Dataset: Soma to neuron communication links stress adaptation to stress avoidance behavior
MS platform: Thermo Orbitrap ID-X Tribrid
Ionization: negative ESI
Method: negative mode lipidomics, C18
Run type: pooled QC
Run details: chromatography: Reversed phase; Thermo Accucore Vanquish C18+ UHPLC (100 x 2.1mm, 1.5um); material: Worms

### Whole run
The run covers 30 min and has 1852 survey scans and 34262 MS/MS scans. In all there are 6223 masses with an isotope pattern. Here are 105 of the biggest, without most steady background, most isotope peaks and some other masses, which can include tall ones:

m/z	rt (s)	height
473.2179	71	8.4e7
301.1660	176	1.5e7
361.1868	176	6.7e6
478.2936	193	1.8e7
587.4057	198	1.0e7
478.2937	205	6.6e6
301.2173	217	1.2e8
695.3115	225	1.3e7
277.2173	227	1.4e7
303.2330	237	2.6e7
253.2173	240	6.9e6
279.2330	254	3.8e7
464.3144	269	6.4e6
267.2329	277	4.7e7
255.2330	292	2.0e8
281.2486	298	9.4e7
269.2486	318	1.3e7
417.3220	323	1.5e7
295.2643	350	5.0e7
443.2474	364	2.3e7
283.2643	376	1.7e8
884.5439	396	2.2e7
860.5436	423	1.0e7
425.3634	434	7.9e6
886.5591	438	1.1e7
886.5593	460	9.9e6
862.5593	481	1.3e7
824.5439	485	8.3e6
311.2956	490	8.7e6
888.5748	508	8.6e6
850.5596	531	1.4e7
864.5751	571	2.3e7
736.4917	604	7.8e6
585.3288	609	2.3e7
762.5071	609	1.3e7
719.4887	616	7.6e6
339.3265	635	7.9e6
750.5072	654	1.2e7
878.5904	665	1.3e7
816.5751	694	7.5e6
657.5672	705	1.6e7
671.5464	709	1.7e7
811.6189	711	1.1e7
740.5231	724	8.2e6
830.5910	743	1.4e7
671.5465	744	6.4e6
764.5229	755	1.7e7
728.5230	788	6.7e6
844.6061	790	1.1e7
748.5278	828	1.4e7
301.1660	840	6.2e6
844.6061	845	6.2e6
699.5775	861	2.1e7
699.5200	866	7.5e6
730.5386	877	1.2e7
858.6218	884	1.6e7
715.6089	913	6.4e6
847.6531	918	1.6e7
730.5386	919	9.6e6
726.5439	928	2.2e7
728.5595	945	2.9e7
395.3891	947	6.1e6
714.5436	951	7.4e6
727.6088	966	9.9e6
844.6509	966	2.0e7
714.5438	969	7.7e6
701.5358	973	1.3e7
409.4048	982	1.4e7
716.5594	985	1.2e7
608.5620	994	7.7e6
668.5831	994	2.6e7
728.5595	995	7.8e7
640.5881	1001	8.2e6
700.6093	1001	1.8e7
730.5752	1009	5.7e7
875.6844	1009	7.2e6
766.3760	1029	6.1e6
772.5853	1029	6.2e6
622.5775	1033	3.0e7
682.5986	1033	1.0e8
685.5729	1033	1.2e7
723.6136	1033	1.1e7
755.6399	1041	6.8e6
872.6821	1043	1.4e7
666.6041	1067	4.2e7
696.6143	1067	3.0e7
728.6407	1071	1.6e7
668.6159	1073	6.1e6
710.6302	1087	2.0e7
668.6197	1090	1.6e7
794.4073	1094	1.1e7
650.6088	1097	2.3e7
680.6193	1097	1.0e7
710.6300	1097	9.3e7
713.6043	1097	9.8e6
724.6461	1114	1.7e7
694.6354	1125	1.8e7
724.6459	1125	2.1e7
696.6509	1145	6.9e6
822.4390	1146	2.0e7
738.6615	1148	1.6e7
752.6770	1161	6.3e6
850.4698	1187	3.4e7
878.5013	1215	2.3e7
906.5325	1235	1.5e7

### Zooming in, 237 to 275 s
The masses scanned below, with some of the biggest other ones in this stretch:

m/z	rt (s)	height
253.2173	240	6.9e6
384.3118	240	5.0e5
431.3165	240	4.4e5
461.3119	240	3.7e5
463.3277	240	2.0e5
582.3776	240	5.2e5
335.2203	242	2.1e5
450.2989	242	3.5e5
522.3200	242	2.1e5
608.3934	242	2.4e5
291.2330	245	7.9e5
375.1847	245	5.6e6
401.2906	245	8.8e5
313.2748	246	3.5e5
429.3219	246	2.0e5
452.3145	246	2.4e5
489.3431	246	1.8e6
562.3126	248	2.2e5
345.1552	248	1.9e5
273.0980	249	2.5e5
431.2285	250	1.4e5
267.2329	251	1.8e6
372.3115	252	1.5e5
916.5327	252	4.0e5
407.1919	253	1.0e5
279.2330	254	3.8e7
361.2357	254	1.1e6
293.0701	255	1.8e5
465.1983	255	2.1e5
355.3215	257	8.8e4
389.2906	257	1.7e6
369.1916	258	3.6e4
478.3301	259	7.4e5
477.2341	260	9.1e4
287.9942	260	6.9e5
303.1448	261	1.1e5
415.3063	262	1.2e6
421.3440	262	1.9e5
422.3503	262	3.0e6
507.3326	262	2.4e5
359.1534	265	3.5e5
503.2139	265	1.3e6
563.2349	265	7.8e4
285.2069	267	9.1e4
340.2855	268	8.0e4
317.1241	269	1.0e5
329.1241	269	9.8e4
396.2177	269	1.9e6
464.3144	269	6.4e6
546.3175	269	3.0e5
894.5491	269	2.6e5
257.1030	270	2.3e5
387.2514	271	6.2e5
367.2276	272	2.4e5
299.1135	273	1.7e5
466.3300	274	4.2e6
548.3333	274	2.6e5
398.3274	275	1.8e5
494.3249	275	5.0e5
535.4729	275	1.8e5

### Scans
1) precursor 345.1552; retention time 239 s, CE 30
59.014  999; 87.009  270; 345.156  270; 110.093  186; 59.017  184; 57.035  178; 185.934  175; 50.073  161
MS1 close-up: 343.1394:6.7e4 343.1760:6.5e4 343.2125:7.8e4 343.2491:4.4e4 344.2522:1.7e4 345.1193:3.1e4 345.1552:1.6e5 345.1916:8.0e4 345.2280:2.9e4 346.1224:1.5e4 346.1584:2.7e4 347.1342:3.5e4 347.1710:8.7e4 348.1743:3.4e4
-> Ion formula C16H25O8-; adduct and structure open.
Assigned peaks:
- 345.156 = precursor
- 87.009 = C3H3O3-
- 59.014 = C2H3O2-
- 57.035 = C3H5O-

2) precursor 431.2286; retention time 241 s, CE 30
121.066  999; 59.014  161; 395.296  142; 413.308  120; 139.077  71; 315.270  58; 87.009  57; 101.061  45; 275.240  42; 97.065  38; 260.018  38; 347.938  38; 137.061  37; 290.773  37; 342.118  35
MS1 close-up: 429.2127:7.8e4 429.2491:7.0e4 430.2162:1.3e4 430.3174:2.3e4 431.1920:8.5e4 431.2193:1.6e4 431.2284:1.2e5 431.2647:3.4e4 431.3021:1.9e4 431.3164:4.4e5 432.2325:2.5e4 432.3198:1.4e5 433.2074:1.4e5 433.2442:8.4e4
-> Tentative composition C21H35O9-. This scan alone may not settle the call. The spectrum may be mixed.
Assigned peaks:
- 139.077 = C8H11O2-
- 121.066 = C8H9O-
- 101.061 = C5H9O2-
- 87.009 = C3H3O3-
- 59.014 = C2H3O2-

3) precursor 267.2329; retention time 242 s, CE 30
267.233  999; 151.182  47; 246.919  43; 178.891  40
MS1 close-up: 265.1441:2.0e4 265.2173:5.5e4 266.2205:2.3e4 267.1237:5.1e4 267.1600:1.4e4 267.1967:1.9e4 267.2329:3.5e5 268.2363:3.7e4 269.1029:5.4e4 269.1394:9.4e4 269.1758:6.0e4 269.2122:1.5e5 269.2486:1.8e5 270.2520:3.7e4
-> Ion formula C17H31O2-; adduct and structure open. This scan alone may not settle the call.

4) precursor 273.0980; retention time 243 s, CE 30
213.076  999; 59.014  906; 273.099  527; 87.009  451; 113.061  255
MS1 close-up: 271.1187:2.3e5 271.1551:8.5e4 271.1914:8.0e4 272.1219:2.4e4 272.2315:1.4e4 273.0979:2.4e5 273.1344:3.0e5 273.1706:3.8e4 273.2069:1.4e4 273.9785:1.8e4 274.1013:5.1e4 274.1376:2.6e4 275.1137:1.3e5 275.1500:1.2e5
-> Ion formula C12H17O7-; adduct and structure open.
Assigned peaks:
- 273.099 = precursor
- 213.076 = C10H13O5-
- 113.061 = C6H9O2-
- 87.009 = C3H3O3-
- 59.014 = C2H3O2-

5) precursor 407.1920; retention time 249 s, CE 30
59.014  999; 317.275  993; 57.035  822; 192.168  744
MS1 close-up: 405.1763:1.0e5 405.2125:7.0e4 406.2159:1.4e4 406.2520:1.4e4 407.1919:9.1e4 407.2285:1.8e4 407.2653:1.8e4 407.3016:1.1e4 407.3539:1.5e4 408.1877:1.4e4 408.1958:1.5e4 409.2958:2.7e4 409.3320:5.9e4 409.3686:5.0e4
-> Ion formula C18H31O10-; adduct and structure open.
Assigned peaks:
- 59.014 = C2H3O2-
- 57.035 = C3H5O-

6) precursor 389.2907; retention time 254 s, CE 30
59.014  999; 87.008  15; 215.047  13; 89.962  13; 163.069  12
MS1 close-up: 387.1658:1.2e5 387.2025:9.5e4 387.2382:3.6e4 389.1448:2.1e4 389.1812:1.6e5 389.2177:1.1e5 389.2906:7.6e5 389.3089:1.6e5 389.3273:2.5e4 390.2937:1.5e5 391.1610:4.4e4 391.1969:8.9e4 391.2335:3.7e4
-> Ion formula C21H41O6-; adduct and structure open.
Assigned peaks:
- 59.014 = C2H3O2-

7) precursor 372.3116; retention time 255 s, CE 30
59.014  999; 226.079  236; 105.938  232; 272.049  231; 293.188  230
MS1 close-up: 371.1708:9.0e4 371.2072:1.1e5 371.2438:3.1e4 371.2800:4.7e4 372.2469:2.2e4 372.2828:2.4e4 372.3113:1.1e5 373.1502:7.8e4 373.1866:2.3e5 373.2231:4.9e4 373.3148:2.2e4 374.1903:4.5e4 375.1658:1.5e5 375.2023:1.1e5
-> Ion formula C21H42NO4-; adduct and structure open.
Assigned peaks:
- 59.014 = C2H3O2-

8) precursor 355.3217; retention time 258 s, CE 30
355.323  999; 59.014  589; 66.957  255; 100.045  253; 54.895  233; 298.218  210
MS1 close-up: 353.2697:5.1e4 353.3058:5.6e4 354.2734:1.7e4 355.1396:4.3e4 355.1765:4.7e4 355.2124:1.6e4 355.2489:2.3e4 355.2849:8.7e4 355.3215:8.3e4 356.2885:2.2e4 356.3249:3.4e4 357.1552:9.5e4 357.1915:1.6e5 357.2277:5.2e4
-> Tentative composition C22H43O3-. This scan alone may not settle the call. The spectrum may be mixed.

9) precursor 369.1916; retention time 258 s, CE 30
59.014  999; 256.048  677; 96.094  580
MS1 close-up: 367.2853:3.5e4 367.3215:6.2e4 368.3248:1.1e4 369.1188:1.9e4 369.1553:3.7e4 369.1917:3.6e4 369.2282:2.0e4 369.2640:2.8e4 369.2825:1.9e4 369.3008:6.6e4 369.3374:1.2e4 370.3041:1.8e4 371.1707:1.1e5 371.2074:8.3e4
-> Ion formula C19H29O7-; adduct and structure open. This ion alone may not settle the call.
Assigned peaks:
- 59.014 = C2H3O2-

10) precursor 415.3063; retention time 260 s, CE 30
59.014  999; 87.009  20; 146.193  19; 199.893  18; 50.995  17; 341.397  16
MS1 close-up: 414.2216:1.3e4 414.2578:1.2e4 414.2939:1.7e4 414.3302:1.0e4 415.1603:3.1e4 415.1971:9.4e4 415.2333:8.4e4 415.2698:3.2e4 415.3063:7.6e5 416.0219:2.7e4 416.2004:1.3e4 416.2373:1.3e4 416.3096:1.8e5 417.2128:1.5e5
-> Ion formula C23H43O6-; adduct and structure open.
Assigned peaks:
- 59.014 = C2H3O2-

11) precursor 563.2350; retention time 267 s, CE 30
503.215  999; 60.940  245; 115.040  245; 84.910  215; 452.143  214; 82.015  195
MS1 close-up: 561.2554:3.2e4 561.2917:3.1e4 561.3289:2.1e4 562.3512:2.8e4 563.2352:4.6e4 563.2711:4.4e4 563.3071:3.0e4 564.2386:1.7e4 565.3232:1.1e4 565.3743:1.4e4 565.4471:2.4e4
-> Mass differences fit C2H4O2 to 503.215. The spectrum may be mixed.

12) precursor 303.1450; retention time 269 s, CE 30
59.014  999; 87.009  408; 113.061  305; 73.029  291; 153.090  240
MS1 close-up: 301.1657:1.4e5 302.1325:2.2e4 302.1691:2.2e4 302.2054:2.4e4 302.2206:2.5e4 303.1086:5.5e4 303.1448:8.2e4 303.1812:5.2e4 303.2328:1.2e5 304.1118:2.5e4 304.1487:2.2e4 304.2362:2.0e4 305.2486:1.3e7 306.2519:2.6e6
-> Tentative composition C14H23O7-. The spectrum may be mixed.
Assigned peaks:
- 113.061 = C6H9O2-
- 87.009 = C3H3O3-
- 73.029 = C3H5O2-
- 59.014 = C2H3O2-

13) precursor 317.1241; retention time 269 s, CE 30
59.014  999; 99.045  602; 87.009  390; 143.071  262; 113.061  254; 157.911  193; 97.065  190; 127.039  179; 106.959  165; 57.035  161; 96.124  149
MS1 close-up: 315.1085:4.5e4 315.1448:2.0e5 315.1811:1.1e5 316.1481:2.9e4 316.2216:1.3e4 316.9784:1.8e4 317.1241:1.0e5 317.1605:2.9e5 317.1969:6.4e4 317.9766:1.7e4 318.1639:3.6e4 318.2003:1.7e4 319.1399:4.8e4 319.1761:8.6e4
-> Tentative composition C14H21O8-. The spectrum may be mixed.
Assigned peaks:
- 143.071 = C7H11O3-
- 113.061 = C6H9O2-
- 99.045 = C5H7O2-
- 97.065 = C6H9O-
- 87.009 = C3H3O3-
- 59.014 = C2H3O2-
- 57.035 = C3H5O-

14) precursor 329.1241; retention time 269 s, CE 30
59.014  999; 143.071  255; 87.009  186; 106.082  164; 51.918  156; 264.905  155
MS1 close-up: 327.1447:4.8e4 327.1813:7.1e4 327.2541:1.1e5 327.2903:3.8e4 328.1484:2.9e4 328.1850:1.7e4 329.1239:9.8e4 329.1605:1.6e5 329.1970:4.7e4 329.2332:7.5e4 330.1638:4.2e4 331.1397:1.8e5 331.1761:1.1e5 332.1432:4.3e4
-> Ion formula C15H21O8-; adduct and structure open. This scan alone may not settle the call. The spectrum may be mixed.
Assigned peaks:
- 143.071 = C7H11O3-
- 87.009 = C3H3O3-
- 59.014 = C2H3O2-

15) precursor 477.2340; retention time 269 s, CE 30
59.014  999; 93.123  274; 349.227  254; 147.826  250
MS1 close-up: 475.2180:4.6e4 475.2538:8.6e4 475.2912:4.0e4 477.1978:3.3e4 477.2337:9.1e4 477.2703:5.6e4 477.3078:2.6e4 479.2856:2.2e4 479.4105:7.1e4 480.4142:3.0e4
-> Tentative composition C22H37O11-. This scan alone may not settle the call. The spectrum may be mixed.
Assigned peaks:
- 59.014 = C2H3O2-

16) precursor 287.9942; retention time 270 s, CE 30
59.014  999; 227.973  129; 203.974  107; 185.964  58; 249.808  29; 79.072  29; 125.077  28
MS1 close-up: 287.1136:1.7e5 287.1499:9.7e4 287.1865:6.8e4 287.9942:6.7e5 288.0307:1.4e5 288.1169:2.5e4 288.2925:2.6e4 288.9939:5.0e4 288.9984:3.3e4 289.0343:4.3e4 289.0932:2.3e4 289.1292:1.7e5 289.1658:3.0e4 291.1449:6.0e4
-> Mass differences fit C2H4O2 to 227.973. Formula candidates: C8H8N3O5P2-, score 0.55. Top candidate: [M-H]- of C8H9N3O5P2. Under C8H8N3O5P2-: assigned ions: 227.973 C6H4N3O3P2-, 203.974 C4H4N3O3P2-, 59.014 C2H3O2-.

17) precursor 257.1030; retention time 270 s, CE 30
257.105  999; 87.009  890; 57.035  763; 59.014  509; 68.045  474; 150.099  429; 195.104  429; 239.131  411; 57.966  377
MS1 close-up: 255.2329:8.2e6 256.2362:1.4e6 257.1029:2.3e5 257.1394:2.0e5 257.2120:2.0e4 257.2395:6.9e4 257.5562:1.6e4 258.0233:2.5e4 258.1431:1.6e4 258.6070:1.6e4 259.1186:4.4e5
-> Tentative composition C12H17O6-. The spectrum may be mixed.
Assigned peaks:
- 257.105 = precursor
- 87.009 = C3H3O3-
- 59.014 = C2H3O2-
- 57.035 = C3H5O-

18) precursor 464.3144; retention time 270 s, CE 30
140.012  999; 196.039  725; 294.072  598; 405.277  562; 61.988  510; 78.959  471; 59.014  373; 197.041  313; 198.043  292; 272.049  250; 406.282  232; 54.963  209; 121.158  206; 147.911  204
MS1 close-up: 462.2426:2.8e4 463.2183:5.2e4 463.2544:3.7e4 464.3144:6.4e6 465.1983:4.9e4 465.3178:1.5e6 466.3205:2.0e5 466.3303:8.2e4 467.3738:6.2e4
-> Tentative composition C23H47NO6P-.
Assigned peaks:
- 405.277 = C21H42O5P-
- 196.039 = C5H11NO5P-
- 140.012 = C2H7NO4P-
- 78.959 = O3P-
- 59.014 = C2H3O2-

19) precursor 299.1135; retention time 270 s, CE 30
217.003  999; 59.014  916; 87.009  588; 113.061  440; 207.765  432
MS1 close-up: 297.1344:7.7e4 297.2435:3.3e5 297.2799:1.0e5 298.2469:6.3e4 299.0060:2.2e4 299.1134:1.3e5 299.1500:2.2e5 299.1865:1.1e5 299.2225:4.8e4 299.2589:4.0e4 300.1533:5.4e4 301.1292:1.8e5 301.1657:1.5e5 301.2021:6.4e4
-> Tentative composition C14H19O7-. This scan alone may not settle the call. The spectrum may be mixed.
Assigned peaks:
- 113.061 = C6H9O2-
- 87.009 = C3H3O3-
- 59.014 = C2H3O2-

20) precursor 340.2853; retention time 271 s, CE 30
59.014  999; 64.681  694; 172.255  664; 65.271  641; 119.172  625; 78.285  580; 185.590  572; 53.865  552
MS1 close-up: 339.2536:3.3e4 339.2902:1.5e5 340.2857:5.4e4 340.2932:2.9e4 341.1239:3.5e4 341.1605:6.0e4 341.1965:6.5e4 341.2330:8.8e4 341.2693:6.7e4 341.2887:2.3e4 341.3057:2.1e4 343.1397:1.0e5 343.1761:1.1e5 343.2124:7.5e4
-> Tentative composition C20H38NO3-. This scan alone may not settle the call. Much of the strong signal is not assigned to this ion.

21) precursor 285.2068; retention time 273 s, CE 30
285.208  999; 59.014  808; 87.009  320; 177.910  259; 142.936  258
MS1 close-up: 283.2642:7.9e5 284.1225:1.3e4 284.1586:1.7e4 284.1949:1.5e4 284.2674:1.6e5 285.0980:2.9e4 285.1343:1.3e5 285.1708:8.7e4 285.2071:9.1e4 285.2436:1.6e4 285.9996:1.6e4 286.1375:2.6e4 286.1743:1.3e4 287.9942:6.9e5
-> Likely formula C16H30O4 ([M-H]-, ion C16H29O4-). The spectrum may be mixed.
Assigned peaks:
- 285.208 = precursor
- 87.009 = C3H3O3-
- 59.014 = C2H3O2-

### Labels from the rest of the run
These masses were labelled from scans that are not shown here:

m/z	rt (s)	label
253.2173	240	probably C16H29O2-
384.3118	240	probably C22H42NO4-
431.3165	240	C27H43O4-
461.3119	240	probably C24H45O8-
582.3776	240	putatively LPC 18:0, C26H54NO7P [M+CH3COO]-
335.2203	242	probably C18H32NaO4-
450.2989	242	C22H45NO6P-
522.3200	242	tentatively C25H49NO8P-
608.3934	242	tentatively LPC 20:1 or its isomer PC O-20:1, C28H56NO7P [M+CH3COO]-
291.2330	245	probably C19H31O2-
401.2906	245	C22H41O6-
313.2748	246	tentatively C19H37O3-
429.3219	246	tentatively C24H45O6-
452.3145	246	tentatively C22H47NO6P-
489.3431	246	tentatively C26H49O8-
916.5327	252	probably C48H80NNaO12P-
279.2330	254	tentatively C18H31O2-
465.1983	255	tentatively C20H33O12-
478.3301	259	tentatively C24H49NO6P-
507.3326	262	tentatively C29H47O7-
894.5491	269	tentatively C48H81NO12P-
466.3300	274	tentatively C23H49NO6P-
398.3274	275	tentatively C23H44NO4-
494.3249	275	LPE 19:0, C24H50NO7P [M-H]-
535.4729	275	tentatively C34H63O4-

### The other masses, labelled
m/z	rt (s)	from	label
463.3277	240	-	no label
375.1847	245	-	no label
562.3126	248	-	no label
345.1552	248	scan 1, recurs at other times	C16H25O8- (perhaps background, or a peak's tail)
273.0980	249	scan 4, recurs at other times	C12H17O7- (perhaps background, or a peak's tail)
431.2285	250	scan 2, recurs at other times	tentatively C21H35O9- (the spectrum may be mixed) (perhaps background, or a peak's tail)
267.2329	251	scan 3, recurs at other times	probably C17H31O2- (perhaps background, or a peak's tail)
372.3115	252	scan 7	C21H42NO4-
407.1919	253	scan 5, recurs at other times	C18H31O10- (perhaps background, or a peak's tail)
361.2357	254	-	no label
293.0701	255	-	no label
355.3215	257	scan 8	tentatively C22H43O3- (the spectrum may be mixed)
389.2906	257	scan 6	C21H41O6-
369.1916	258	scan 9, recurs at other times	probably C19H29O7- (perhaps background, or a peak's tail)
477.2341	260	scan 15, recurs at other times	tentatively C22H37O11- (the spectrum may be mixed) (perhaps background, or a peak's tail)
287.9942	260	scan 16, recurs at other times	no label (perhaps background, or a peak's tail)
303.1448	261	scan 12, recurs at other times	tentatively C14H23O7- (the spectrum may be mixed) (perhaps background, or a peak's tail)
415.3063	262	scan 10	C23H43O6-
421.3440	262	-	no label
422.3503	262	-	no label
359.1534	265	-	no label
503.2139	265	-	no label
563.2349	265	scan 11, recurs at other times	no label (perhaps background, or a peak's tail)
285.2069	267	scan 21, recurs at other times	probably C16H30O4 [M-H]- (the spectrum may be mixed) (perhaps background, or a peak's tail)
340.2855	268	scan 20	tentatively C20H38NO3- (the spectrum may be mixed)
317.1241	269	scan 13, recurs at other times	tentatively C14H21O8- (the spectrum may be mixed) (perhaps background, or a peak's tail)
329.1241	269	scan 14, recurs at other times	probably C15H21O8- (the spectrum may be mixed) (perhaps background, or a peak's tail)
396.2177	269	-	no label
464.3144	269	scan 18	tentatively C23H47NO6P-
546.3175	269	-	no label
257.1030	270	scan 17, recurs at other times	tentatively C12H17O6- (the spectrum may be mixed) (perhaps background, or a peak's tail)
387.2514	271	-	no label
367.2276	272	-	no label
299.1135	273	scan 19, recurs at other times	tentatively C14H19O7- (the spectrum may be mixed) (perhaps background, or a peak's tail)
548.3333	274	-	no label